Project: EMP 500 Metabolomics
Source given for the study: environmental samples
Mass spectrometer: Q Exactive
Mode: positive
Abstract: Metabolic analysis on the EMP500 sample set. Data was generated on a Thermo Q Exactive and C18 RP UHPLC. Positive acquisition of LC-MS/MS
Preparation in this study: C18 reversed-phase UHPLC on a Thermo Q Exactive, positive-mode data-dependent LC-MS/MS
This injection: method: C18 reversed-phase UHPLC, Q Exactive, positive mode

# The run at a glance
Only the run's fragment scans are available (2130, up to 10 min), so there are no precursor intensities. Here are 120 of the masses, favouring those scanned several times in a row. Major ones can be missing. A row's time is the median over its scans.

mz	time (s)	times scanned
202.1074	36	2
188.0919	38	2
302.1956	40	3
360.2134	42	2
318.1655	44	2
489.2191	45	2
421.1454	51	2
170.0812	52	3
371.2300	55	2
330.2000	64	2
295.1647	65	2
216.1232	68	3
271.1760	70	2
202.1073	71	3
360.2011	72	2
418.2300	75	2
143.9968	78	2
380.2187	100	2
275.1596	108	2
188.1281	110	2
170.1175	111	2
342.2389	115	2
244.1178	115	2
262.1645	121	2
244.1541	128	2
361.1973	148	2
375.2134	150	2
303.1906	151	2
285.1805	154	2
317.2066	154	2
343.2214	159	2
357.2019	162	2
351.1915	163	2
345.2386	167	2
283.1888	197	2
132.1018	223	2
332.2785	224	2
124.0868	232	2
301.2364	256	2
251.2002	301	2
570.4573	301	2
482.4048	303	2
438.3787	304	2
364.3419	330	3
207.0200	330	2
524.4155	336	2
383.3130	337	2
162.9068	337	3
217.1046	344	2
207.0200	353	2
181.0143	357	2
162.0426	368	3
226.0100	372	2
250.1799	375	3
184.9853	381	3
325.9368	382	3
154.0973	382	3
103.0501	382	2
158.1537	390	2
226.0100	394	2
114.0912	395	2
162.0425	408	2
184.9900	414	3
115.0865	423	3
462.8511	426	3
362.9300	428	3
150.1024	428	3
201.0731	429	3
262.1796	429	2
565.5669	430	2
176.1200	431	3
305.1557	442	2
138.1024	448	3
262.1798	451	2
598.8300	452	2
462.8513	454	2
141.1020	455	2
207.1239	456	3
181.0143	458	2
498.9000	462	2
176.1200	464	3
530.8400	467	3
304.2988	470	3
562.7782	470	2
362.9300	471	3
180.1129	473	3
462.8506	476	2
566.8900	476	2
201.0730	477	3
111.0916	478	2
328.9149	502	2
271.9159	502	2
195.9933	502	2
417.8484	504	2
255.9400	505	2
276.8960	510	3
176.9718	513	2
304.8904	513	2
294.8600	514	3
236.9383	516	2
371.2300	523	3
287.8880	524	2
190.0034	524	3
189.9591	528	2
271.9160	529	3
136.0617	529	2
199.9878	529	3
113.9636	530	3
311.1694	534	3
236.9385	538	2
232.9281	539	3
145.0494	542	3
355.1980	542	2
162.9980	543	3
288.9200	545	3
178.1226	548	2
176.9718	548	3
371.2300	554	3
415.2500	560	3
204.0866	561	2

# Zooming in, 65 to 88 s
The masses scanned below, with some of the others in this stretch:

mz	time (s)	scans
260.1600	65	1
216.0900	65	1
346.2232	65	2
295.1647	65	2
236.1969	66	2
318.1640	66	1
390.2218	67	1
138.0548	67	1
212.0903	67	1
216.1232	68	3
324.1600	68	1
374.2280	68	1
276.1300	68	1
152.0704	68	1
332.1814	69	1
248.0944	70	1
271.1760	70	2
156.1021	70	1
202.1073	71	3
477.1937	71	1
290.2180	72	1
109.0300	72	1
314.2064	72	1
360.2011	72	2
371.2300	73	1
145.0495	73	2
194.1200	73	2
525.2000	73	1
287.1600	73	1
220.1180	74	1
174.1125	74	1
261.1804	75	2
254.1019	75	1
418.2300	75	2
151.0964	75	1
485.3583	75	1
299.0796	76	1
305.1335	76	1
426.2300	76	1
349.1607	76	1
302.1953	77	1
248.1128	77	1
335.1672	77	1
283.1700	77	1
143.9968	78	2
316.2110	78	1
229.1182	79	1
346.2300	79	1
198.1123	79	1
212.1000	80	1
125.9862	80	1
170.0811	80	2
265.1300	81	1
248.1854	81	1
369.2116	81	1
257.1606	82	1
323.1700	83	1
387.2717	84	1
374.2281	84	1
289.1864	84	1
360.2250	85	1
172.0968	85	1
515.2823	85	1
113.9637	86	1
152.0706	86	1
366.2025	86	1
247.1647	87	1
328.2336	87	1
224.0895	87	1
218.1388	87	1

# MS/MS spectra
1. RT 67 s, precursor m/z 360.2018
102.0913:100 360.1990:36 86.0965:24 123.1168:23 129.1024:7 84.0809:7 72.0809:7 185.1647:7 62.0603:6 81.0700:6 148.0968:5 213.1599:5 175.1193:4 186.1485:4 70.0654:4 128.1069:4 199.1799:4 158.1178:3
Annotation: C17H30NO7+; most likely C17H29NO7 as [M+H]+. No structure assigned. (p = 0.87).
Structure candidates for C17H29NO7 [M+H]+, most likely first: CC1(C)CC(OC(=O)CC(CC(=O)O)C(=O)O)CC(C)(C)N1CCO (in silico): 0.13 | not listed: 0.87
Fragment ions: 62.0603: C2H8NO+ | 72.0809: C4H10N+ | 81.0700: C6H9+ | 84.0809: C5H10N+ | 86.0965: C5H12N+ | 102.0913: C5H12NO+ | 123.1168: C9H15+ | 148.0968: C6H14NO3+ | 360.1990: C17H30NO7+ precursor

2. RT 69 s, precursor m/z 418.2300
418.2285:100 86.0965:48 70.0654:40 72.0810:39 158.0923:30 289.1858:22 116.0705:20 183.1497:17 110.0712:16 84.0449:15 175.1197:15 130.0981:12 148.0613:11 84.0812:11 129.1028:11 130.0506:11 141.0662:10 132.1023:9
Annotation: Candidate ion formulas, none certain: C17H32N5O7+ 0.08. Fragments with one fitting formula: 158.0923 C6H12N3O2+, 132.1023 C6H14NO2+, 130.0506 C5H8NO3+, 129.1028 C6H13N2O+, 116.0705 C5H10NO2+, 110.0712 C5H8N3+, 86.0965 C5H12N+, 84.0812 C5H10N+, 84.0449 C4H6NO+, 72.0810 C4H10N+, 70.0654 C4H8N+. Possible markers: 110.0712 (histidine immonium), 86.0965 (leucine or isoleucine immonium), 84.0812 (lysine or pipecolate immonium).

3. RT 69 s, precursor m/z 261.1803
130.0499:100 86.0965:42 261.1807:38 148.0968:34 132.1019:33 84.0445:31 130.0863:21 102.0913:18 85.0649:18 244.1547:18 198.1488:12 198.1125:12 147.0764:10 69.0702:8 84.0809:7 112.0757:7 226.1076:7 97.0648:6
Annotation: C12H25N2O4+; most likely C12H24N2O4 as [M+H]+. No structure assigned. (p = 0.98).
Fragment ions: 69.0702: C5H9+ | 84.0445: C4H6NO+ | 84.0809: C5H10N+ | 85.0649: C5H9O+ | 86.0965: C5H12N+ | 97.0648: C6H9O+ | 102.0913: C5H12NO+ | 112.0757: C6H10NO+ | 130.0499: C5H8NO3+ | 130.0863: C6H12NO2+ | 132.1019: C6H14NO2+ | 147.0764: C5H11N2O3+ | 148.0968: C6H14NO3+ | 198.1125: C10H16NO3+ | 198.1488: C11H20NO2+ | 244.1547: C12H22NO4+ | 261.1807: C12H25N2O4+ precursor

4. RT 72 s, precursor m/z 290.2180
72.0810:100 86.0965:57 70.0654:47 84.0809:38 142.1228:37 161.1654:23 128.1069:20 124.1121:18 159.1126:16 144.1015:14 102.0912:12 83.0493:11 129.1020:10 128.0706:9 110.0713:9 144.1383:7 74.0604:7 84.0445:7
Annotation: Fragments with one fitting formula: 161.1654 C8H21N2O+, 86.0965 C5H12N+, 84.0809 C5H10N+, 84.0445 C4H6NO+, 83.0493 C5H7O+, 74.0604 C3H8NO+, 72.0810 C4H10N+, 70.0654 C4H8N+. Possible markers: 86.0965 (leucine or isoleucine immonium), 84.0809 (lysine or pipecolate immonium), 70.0654 (proline immonium).

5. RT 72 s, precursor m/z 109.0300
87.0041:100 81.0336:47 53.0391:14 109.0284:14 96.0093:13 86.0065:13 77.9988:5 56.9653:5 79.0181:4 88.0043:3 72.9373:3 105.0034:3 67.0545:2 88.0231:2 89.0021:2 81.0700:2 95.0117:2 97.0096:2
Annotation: C6H5O2+; most likely C6H4O2 as [M+H]+. No structure assigned. Some main peaks are unassigned, so the spectrum may be mixed.

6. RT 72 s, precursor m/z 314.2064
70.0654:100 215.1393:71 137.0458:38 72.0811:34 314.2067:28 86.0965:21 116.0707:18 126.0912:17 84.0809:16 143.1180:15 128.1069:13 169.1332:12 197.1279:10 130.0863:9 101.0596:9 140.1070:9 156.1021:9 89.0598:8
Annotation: C15H28N3O4+; most likely C15H27N3O4 as [M+H]+. No structure assigned. (p = 0.94).
Structure candidates for C15H27N3O4 [M+H]+, most likely first: Val-Val-Pro, CC(C)C(N)C(=O)NC(C(=O)N1CCCC1C(=O)O)C(C)C: 0.25 | Pro-Val-Val, CC(C)C(NC(=O)C(NC(=O)C1CCCN1)C(C)C)C(=O)O: 0.09 | not listed: 0.66
Fragment ions: 70.0654: C4H8N+ | 72.0811: C4H10N+ | 84.0809: C5H10N+ | 86.0965: C5H12N+ | 101.0596: C5H9O2+ | 116.0707: C5H10NO2+ | 126.0912: C7H12NO+ | 128.1069: C7H14NO+ | 130.0863: C6H12NO2+ | 140.1070: C8H14NO+ | 143.1180: C7H15N2O+ | 156.1021: C8H14NO2+ | 169.1332: C9H17N2O+ | 197.1279: C10H17N2O2+ | 215.1393: C10H19N2O3+ | 314.2067: C15H28N3O4+ precursor

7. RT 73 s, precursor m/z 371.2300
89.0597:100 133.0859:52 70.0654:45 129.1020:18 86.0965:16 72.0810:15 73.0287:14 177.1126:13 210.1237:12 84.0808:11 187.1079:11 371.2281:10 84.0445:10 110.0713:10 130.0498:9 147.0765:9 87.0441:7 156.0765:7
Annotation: Fragments with one fitting formula: 156.0765 C6H10N3O2+, 147.0765 C5H11N2O3+, 130.0498 C5H8NO3+, 89.0597 C4H9O2+, 87.0441 C4H7O2+, 86.0965 C5H12N+, 84.0808 C5H10N+, 84.0445 C4H6NO+, 73.0287 C3H5O2+, 72.0810 C4H10N+, 70.0654 C4H8N+. Possible markers: 89.0597 (polyethylene glycol unit), 86.0965 (leucine or isoleucine immonium), 70.0654 (proline immonium).

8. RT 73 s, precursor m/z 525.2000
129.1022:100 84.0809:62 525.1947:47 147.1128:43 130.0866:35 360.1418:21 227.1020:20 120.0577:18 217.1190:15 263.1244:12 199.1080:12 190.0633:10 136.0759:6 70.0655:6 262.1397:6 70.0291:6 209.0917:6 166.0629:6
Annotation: Fragments with one fitting formula: 147.1128 C6H15N2O2+, 136.0759 C8H10NO+, 130.0866 C6H12NO2+, 84.0809 C5H10N+, 70.0655 C4H8N+, 70.0291 C3H4NO+. Possible markers: 84.0809 (lysine or pipecolate immonium).

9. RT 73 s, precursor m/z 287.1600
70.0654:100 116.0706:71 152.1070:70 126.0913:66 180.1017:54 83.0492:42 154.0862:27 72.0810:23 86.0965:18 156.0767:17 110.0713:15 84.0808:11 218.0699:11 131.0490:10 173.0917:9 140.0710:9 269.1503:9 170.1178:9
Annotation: C13H23N2O5+; most likely C13H22N2O5 as [M+H]+. No structure assigned. (p = 0.87).
Fragment ions: 70.0654: C4H8N+ | 72.0810: C4H10N+ | 83.0492: C5H7O+ | 84.0808: C5H10N+ | 86.0965: C5H12N+ | 116.0706: C5H10NO2+ | 126.0913: C7H12NO+ | 131.0490: C9H7O+ | 140.0710: C7H10NO2+ | 152.1070: C9H14NO+ | 154.0862: C8H12NO2+ | 170.1178: C9H16NO2+ | 173.0917: C7H13N2O3+ | 180.1017: C10H14NO2+ | 269.1503: C13H21N2O4+

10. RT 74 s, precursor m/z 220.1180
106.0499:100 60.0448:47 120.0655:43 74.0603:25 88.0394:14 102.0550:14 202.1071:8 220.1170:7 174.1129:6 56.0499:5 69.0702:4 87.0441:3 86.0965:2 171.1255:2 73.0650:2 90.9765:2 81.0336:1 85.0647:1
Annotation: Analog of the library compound (CCCC(=O)NC(CO)C(=O)O); mass difference +44.0262, +C2H4O. That gives C9H17NO5 ([M+H]+). The scaffold is a hypothesis.
Fragment ions: 56.0499: C3H6N+ | 60.0448: C2H6NO+ | 74.0603: C3H8NO+ | 88.0394: C3H6NO2+ | 102.0550: C4H8NO2+ | 106.0499: C3H8NO3+ | 120.0655: C4H10NO3+ | 174.1129: C8H16NO3+ | 202.1071: C9H16NO4+ | 220.1170: C9H18NO5+ precursor

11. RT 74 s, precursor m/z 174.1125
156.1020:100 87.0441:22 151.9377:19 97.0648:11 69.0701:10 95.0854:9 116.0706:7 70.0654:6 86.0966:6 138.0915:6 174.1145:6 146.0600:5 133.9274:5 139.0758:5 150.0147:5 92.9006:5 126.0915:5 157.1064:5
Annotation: Ion formula C8H16NO3+; adduct and structure open. (p = 1.00).
Fragment ions: 69.0701: C5H9+ | 70.0654: C4H8N+ | 86.0966: C5H12N+ | 87.0441: C4H7O2+ | 95.0854: C7H11+ | 97.0648: C6H9O+ | 116.0706: C5H10NO2+ | 126.0915: C7H12NO+ | 138.0915: C8H12NO+ | 139.0758: C8H11O2+ | 156.1020: C8H14NO2+ | 174.1145: C8H16NO3+ precursor

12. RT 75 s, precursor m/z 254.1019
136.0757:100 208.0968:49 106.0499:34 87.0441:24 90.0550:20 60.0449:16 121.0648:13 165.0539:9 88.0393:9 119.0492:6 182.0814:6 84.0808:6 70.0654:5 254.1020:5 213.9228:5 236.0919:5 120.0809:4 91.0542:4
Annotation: [M+H]+ of C12H15NO5, probably N-Lactoyl-tyrosine (N-Lac-Tyr), CC(O)C(=O)NC(Cc1ccc(O)cc1)C(=O)O. (p = 0.81). Class: Carboxylic acids and derivatives.
Structure candidates for C12H15NO5 [M+H]+, most likely first: N-Lactoyl-tyrosine (N-Lac-Tyr), CC(O)C(=O)NC(Cc1ccc(O)cc1)C(=O)O: 0.81 | not listed: 0.19
Fragment ions: 60.0449: C2H6NO+ | 70.0654: C4H8N+ | 84.0808: C5H10N+ | 87.0441: C4H7O2+ | 88.0393: C3H6NO2+ | 90.0550: C3H8NO2+ | 91.0542: C7H7+ benzyl/tropylium | 106.0499: C3H8NO3+ | 119.0492: C8H7O+ | 120.0809: C8H10N+ phenylalanine immonium | 121.0648: C8H9O+ | 136.0757: C8H10NO+ tyrosine immonium | 165.0539: C9H9O3+ | 182.0814: C9H12NO3+ | 208.0968: C11H14NO3+ | 236.0919: C12H14NO4+ | 254.1020: C12H16NO5+ precursor

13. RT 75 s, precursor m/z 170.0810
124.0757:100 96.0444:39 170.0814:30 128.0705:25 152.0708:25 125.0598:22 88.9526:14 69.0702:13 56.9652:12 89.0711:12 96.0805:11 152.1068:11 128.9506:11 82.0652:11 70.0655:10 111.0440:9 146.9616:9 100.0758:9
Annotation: C8H12NO3+; most likely C8H11NO3 as [M+H]+. No structure assigned. (p = 0.84).
Fragment ions: 69.0702: C5H9+ | 70.0655: C4H8N+ | 82.0652: C5H8N+ | 96.0444: C5H6NO+ | 96.0805: C6H10N+ | 100.0758: C5H10NO+ | 111.0440: C6H7O2+ | 124.0757: C7H10NO+ | 125.0598: C7H9O2+ | 128.0705: C6H10NO2+ | 152.0708: C8H10NO2+ | 170.0814: C8H12NO3+ precursor

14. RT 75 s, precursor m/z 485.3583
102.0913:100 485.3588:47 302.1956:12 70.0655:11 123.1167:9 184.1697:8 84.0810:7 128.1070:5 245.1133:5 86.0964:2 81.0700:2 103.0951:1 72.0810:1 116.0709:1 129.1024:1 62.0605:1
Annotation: [M+H]+ of C26H48N2O6, probably CC1(C)CC(OC(=O)CCC(=O)OC2CC(C)(C)N(CCO)C(C)(C)C2)CC(C)(C)N1CCO. (p = 0.72). Class: Piperidines.
Structure candidates for C26H48N2O6 [M+H]+, most likely first: CC1(C)CC(OC(=O)CCC(=O)OC2CC(C)(C)N(CCO)C(C)(C)C2)CC(C)(C)N1CCO: 0.72 | CCON1C(C)(C)CC(OC(=O)CCC(=O)OC2CC(C)(C)N(OCC)C(C)(C)C2)CC1(C)C: 0.04 | not listed: 0.24
Fragment ions: 70.0655: C4H8N+ | 84.0810: C5H10N+ tetrahydropyridinium (piperidine type) | 102.0913: C5H12NO+ | 123.1167: C9H15+ | 128.1070: C7H14NO+ | 184.1697: C11H22NO+ | 245.1133: C10H17N2O5+ | 302.1956: C15H28NO5+ | 485.3588: C26H49N2O6+ precursor

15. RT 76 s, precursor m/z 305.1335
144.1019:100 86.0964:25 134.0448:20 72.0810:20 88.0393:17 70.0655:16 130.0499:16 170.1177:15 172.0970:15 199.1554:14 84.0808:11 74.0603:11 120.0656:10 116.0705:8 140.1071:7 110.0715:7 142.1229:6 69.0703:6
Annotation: C12H21N2O7+; most likely C12H20N2O7 as [M+H]+. No structure assigned. (p = 0.88). Class: Carboxylic acids and derivatives. A better scan would help confirm this.
Fragment ions: 69.0703: C5H9+ | 70.0655: C4H8N+ | 72.0810: C4H10N+ | 74.0603: C3H8NO+ | 84.0808: C5H10N+ | 86.0964: C5H12N+ | 88.0393: C3H6NO2+ | 116.0705: C5H10NO2+ | 120.0656: C4H10NO3+ | 130.0499: C5H8NO3+ | 134.0448: C4H8NO4+ | 140.1071: C8H14NO+ | 142.1229: C8H16NO+ | 144.1019: C7H14NO2+ | 170.1177: C9H16NO2+ | 172.0970: C8H14NO3+

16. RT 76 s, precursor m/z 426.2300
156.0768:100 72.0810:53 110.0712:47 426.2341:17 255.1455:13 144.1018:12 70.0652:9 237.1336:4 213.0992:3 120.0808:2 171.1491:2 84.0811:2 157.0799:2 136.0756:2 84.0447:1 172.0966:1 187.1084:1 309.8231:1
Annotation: Fragments with one fitting formula: 156.0768 C6H10N3O2+, 110.0712 C5H8N3+, 72.0810 C4H10N+, 70.0652 C4H8N+. Possible markers: 110.0712 (histidine immonium).

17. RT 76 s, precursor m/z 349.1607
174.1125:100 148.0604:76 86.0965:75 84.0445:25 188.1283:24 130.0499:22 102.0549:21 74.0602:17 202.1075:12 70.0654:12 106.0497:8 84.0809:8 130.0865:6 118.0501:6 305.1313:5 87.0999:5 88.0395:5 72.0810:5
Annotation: Candidate ion formulas, none certain: C14H25N2O8+ 0.57. If right, neutral C14H24N2O8, [M+H]+. Assuming C14H25N2O8+: assigned ions: 202.1075 C9H16NO4+, 188.1283 C9H18NO3+, 174.1125 C8H16NO3+, 148.0604 C5H10NO4+, 130.0865 C6H12NO2+, 130.0499 C5H8NO3+, 118.0501 C4H8NO3+, 106.0497 C3H8NO3+, 102.0549 C4H8NO2+, 88.0395 C3H6NO2+, 86.0965 C5H12N+, 84.0809 C5H10N+, 84.0445 C4H6NO+, 74.0602 C3H8NO+, 72.0810 C4H10N+, 70.0654 C4H8N+.

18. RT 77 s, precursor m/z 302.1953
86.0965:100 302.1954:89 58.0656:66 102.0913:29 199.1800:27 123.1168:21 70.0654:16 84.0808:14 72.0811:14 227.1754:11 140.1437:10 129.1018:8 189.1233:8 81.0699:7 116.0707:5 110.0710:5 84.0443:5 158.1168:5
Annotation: C15H28NO5+; most likely C15H27NO5 as [M+H]+. No structure assigned. (p = 0.90). Class: Fatty Acyls. A better scan would help confirm this.
Structure candidates for C15H27NO5 [M+H]+, most likely first: CC1(C)CC(OC(=O)CCC(=O)OCCO)CC(C)(C)N1: 0.41 | not listed: 0.59
Fragment ions: 58.0656: C3H8N+ | 70.0654: C4H8N+ | 72.0811: C4H10N+ | 81.0699: C6H9+ | 84.0443: C4H6NO+ | 84.0808: C5H10N+ | 86.0965: C5H12N+ | 102.0913: C5H12NO+ | 116.0707: C5H10NO2+ | 123.1168: C9H15+ | 140.1437: C9H18N+ | 158.1168: C8H16NO2+ | 302.1954: C15H28NO5+ precursor

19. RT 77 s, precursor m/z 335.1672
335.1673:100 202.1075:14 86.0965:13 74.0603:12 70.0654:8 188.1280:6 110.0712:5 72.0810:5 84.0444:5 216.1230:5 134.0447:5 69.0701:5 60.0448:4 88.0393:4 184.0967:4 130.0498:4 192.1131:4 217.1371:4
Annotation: Candidate ion formulas, none certain: C11H23N6O6+ 0.15. Fragments with one fitting formula: 130.0498 C5H8NO3+, 110.0712 C5H8N3+, 88.0393 C3H6NO2+, 86.0965 C5H12N+, 84.0444 C4H6NO+, 74.0603 C3H8NO+, 72.0810 C4H10N+, 70.0654 C4H8N+, 69.0701 C5H9+, 60.0448 C2H6NO+. Possible markers: 110.0712 (histidine immonium), 86.0965 (leucine or isoleucine immonium), 84.0444 (glutamate or glutamine fragment).

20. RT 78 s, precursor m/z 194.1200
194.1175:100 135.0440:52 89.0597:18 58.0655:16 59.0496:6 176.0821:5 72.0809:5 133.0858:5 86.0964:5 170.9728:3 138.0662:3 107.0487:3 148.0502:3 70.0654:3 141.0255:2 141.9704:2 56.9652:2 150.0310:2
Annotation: C11H16NO2+; most likely C11H15NO2 as [M+H]+. No structure assigned. (p = 0.80).
Structure candidates for C11H15NO2 [M+H]+, most likely first: Butyl 4-aminobenzoate, CCCCOC(=O)c1ccc(N)cc1: 0.20 | pentyl pyridine-4-carboxylate, CCCCCOC(=O)c1ccncc1: 0.04 | not listed: 0.76
Fragment ions: 58.0655: C3H8N+ | 59.0496: C3H7O+ | 70.0654: C4H8N+ | 72.0809: C4H10N+ | 86.0964: C5H12N+ | 107.0487: C7H7O+ | 135.0440: C8H7O2+ | 194.1175: C11H16NO2+ precursor

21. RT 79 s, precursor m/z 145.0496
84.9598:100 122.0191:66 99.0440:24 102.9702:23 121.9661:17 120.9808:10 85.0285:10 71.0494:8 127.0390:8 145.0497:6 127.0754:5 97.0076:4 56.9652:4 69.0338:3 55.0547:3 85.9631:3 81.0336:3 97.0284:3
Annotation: Best ion formula, uncertain: C6H9O4+. Some main peaks are unassigned, so the spectrum may be mixed.

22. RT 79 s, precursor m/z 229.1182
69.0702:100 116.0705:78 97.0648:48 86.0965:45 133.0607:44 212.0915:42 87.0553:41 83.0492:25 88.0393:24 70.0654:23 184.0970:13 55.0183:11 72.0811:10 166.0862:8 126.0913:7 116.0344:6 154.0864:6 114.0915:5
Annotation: C10H17N2O4+; most likely C10H16N2O4 as [M+H]+. No structure assigned. (p = 0.98).
Structure candidates for C10H16N2O4 [M+H]+, most likely first: CCCC=CC(=O)NC(CC(N)=O)C(=O)O (in silico): 0.17 | not listed: 0.83
Fragment ions: 55.0183: C3H3O+ | 69.0702: C5H9+ | 70.0654: C4H8N+ | 72.0811: C4H10N+ | 83.0492: C5H7O+ | 86.0965: C5H12N+ | 87.0553: C3H7N2O+ | 88.0393: C3H6NO2+ | 97.0648: C6H9O+ | 114.0915: C6H12NO+ | 116.0344: C4H6NO3+ | 116.0705: C5H10NO2+ | 126.0913: C7H12NO+ | 133.0607: C4H9N2O3+ | 154.0864: C8H12NO2+ | 166.0862: C9H12NO2+ | 184.0970: C9H14NO3+ | 212.0915: C10H14NO4+

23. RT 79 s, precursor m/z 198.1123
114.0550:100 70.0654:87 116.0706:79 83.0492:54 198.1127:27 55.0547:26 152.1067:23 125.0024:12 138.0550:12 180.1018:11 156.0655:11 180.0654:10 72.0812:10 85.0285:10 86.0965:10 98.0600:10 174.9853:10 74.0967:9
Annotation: Ion formula C10H16NO3+; adduct and structure open. (p = 1.00). Class: Carboxylic acids and derivatives.
Fragment ions: 55.0547: C4H7+ | 70.0654: C4H8N+ | 72.0812: C4H10N+ | 74.0967: C4H12N+ | 83.0492: C5H7O+ | 85.0285: C4H5O2+ | 86.0965: C5H12N+ | 98.0600: C5H8NO+ | 114.0550: C5H8NO2+ | 116.0706: C5H10NO2+ | 138.0550: C7H8NO2+ | 152.1067: C9H14NO+ | 156.0655: C7H10NO3+ | 180.1018: C10H14NO2+ | 198.1127: C10H16NO3+ precursor

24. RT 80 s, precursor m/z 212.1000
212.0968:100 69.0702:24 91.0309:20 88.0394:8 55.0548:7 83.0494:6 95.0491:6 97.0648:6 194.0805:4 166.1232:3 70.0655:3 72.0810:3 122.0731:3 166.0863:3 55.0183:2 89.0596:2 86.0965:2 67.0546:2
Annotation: Fragments with one fitting formula: 166.1232 C10H16NO+, 89.0596 C4H9O2+, 88.0394 C3H6NO2+, 86.0965 C5H12N+, 83.0494 C5H7O+, 72.0810 C4H10N+, 70.0655 C4H8N+, 55.0548 C4H7+, 55.0183 C3H3O+.

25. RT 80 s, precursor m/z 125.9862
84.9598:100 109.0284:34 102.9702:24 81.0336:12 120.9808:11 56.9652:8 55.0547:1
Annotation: Likely calcium adduct ion: CaC3H4NO2+. (p = 0.65)

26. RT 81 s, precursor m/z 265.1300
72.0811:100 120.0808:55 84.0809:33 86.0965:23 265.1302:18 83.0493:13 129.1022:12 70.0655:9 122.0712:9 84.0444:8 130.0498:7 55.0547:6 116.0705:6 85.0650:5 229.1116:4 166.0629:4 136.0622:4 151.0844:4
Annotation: Candidate ion formulas, none certain: C12H17N4O3+ 0.81; C10H22N2O4P+ 0.10. If right, neutral C12H16N4O3, [M+H]+. Assuming C12H17N4O3+: assigned product ions: 130.0498 C5H8NO3+, 129.1022 C6H13N2O+, 122.0712 C6H8N3+, 120.0808 C8H10N+, 116.0705 C5H10NO2+, 86.0965 C5H12N+, 85.0650 C5H9O+, 84.0809 C5H10N+, 84.0444 C4H6NO+, 83.0493 C5H7O+, 72.0811 C4H10N+, 70.0655 C4H8N+, 55.0547 C4H7+.

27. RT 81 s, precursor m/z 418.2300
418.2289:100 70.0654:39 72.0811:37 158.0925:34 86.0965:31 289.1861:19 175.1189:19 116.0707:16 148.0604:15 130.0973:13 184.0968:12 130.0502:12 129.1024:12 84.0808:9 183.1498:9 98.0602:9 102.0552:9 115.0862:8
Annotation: Candidate ion formulas, none certain: C17H32N5O7+ 0.11. Fragments with one fitting formula: 130.0973 C5H12N3O+, 130.0502 C5H8NO3+, 129.1024 C6H13N2O+, 116.0707 C5H10NO2+, 115.0862 C5H11N2O+, 102.0552 C4H8NO2+, 98.0602 C5H8NO+, 86.0965 C5H12N+, 84.0808 C5H10N+, 72.0811 C4H10N+, 70.0654 C4H8N+. Possible markers: 86.0965 (leucine or isoleucine immonium), 84.0808 (lysine or pipecolate immonium), 70.0654 (proline immonium).

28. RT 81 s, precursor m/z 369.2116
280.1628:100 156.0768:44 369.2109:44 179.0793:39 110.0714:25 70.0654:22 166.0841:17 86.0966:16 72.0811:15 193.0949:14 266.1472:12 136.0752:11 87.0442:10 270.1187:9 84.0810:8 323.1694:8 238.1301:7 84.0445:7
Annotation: C17H29N4O5+; most likely C17H28N4O5 as [M+H]+. No structure assigned. A better scan would help confirm this. (p = 0.73).
Fragment ions: 70.0654: C4H8N+ | 72.0811: C4H10N+ | 84.0445: C4H6NO+ | 84.0810: C5H10N+ | 86.0966: C5H12N+ | 87.0442: C4H7O2+ | 110.0714: C5H8N3+ | 136.0752: C8H10NO+ | 156.0768: C6H10N3O2+ | 369.2109: C17H29N4O5+ precursor

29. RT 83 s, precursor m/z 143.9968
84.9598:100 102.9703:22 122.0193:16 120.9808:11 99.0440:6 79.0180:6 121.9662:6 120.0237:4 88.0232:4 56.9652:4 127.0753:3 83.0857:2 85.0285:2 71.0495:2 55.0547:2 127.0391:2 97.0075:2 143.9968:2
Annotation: Likely inorganic or metal-containing ion. (p = 0.80)

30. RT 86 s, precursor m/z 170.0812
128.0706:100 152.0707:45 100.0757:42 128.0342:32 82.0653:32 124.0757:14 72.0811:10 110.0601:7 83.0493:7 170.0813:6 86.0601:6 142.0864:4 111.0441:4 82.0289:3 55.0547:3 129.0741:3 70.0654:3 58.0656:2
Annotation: Ion formula C8H12NO3+; adduct and structure open. (p = 1.00).
Fragment ions: 72.0811: C4H10N+ | 82.0653: C5H8N+ | 83.0493: C5H7O+ | 86.0601: C4H8NO+ | 100.0757: C5H10NO+ | 110.0601: C6H8NO+ | 111.0441: C6H7O2+ | 124.0757: C7H10NO+ | 128.0342: C5H6NO3+ | 128.0706: C6H10NO2+ | 142.0864: C7H12NO2+ | 152.0707: C8H10NO2+ | 170.0813: C8H12NO3+ precursor

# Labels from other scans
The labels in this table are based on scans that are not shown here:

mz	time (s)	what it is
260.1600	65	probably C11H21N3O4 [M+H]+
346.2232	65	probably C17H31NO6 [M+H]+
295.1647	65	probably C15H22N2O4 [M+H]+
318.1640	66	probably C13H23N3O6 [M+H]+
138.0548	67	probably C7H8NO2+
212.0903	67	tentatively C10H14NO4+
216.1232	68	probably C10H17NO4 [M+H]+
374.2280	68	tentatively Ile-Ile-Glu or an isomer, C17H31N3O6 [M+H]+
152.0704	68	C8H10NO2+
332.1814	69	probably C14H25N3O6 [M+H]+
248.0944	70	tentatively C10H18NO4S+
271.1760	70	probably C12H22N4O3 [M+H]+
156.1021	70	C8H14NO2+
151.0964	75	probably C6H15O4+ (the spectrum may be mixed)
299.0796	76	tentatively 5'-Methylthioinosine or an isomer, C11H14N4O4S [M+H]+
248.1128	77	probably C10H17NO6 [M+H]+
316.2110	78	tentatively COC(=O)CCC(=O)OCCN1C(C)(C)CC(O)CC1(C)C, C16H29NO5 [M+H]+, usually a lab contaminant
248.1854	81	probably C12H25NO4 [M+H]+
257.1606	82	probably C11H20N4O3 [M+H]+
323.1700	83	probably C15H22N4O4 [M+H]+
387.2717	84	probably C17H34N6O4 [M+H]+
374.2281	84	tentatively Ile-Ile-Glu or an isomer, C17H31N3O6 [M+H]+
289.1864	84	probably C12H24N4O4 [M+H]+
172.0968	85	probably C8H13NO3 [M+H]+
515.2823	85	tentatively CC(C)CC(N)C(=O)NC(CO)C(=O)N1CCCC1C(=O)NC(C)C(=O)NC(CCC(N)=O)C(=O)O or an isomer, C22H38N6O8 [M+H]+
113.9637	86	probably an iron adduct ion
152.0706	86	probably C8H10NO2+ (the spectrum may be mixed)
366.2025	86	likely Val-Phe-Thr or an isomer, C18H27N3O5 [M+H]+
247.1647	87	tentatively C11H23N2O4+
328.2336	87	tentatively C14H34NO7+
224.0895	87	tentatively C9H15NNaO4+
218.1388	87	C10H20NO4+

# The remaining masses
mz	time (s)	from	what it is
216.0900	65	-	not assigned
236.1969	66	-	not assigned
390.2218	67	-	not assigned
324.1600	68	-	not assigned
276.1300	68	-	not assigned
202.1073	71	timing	probably [M+H-H2O]+ of the molecule that gives 220.1180 (C9H17NO5)
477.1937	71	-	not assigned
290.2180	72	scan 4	not assigned
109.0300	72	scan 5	probably C6H4O2 [M+H]+ (the spectrum may be mixed)
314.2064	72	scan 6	probably C15H27N3O4 [M+H]+
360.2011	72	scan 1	probably C17H29NO7 [M+H]+
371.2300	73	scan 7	not assigned
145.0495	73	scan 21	tentatively C6H9O4+ (the spectrum may be mixed)
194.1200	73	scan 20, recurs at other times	probably C11H15NO2 [M+H]+ (perhaps background, or a peak's tail)
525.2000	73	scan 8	not assigned
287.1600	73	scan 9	probably C13H22N2O5 [M+H]+
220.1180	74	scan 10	probably C9H17NO5 [M+H]+
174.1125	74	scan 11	C8H16NO3+
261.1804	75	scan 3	probably C12H24N2O4 [M+H]+
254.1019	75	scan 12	likely N-Lactoyl-tyrosine (N-Lac-Tyr), C12H15NO5 [M+H]+
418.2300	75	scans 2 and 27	not assigned
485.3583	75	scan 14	likely CC1(C)CC(OC(=O)CCC(=O)OC2CC(C)(C)N(CCO)C(C)(C)C2)CC(C)(C)N1CCO, C26H48N2O6 [M+H]+, usually a lab contaminant
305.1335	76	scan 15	probably C12H20N2O7 [M+H]+
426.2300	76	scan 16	not assigned
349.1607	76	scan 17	not assigned
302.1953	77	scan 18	probably C15H27NO5 [M+H]+
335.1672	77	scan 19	not assigned
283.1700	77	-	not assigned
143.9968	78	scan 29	probably an inorganic or metal-containing ion
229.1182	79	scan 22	probably C10H16N2O4 [M+H]+
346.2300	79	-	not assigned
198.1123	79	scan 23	C10H16NO3+
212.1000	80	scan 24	not assigned
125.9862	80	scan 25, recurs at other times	probably a calcium adduct ion (perhaps background, or a peak's tail)
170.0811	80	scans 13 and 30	probably C8H11NO3 [M+H]+
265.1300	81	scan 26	not assigned
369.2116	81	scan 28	probably C17H28N4O5 [M+H]+
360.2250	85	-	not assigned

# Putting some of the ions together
- At 74 s, 2 masses probably come from one molecule, C9H17NO5: 220.1180 [M+H]+ and 202.1073 [M+H-H2O]+.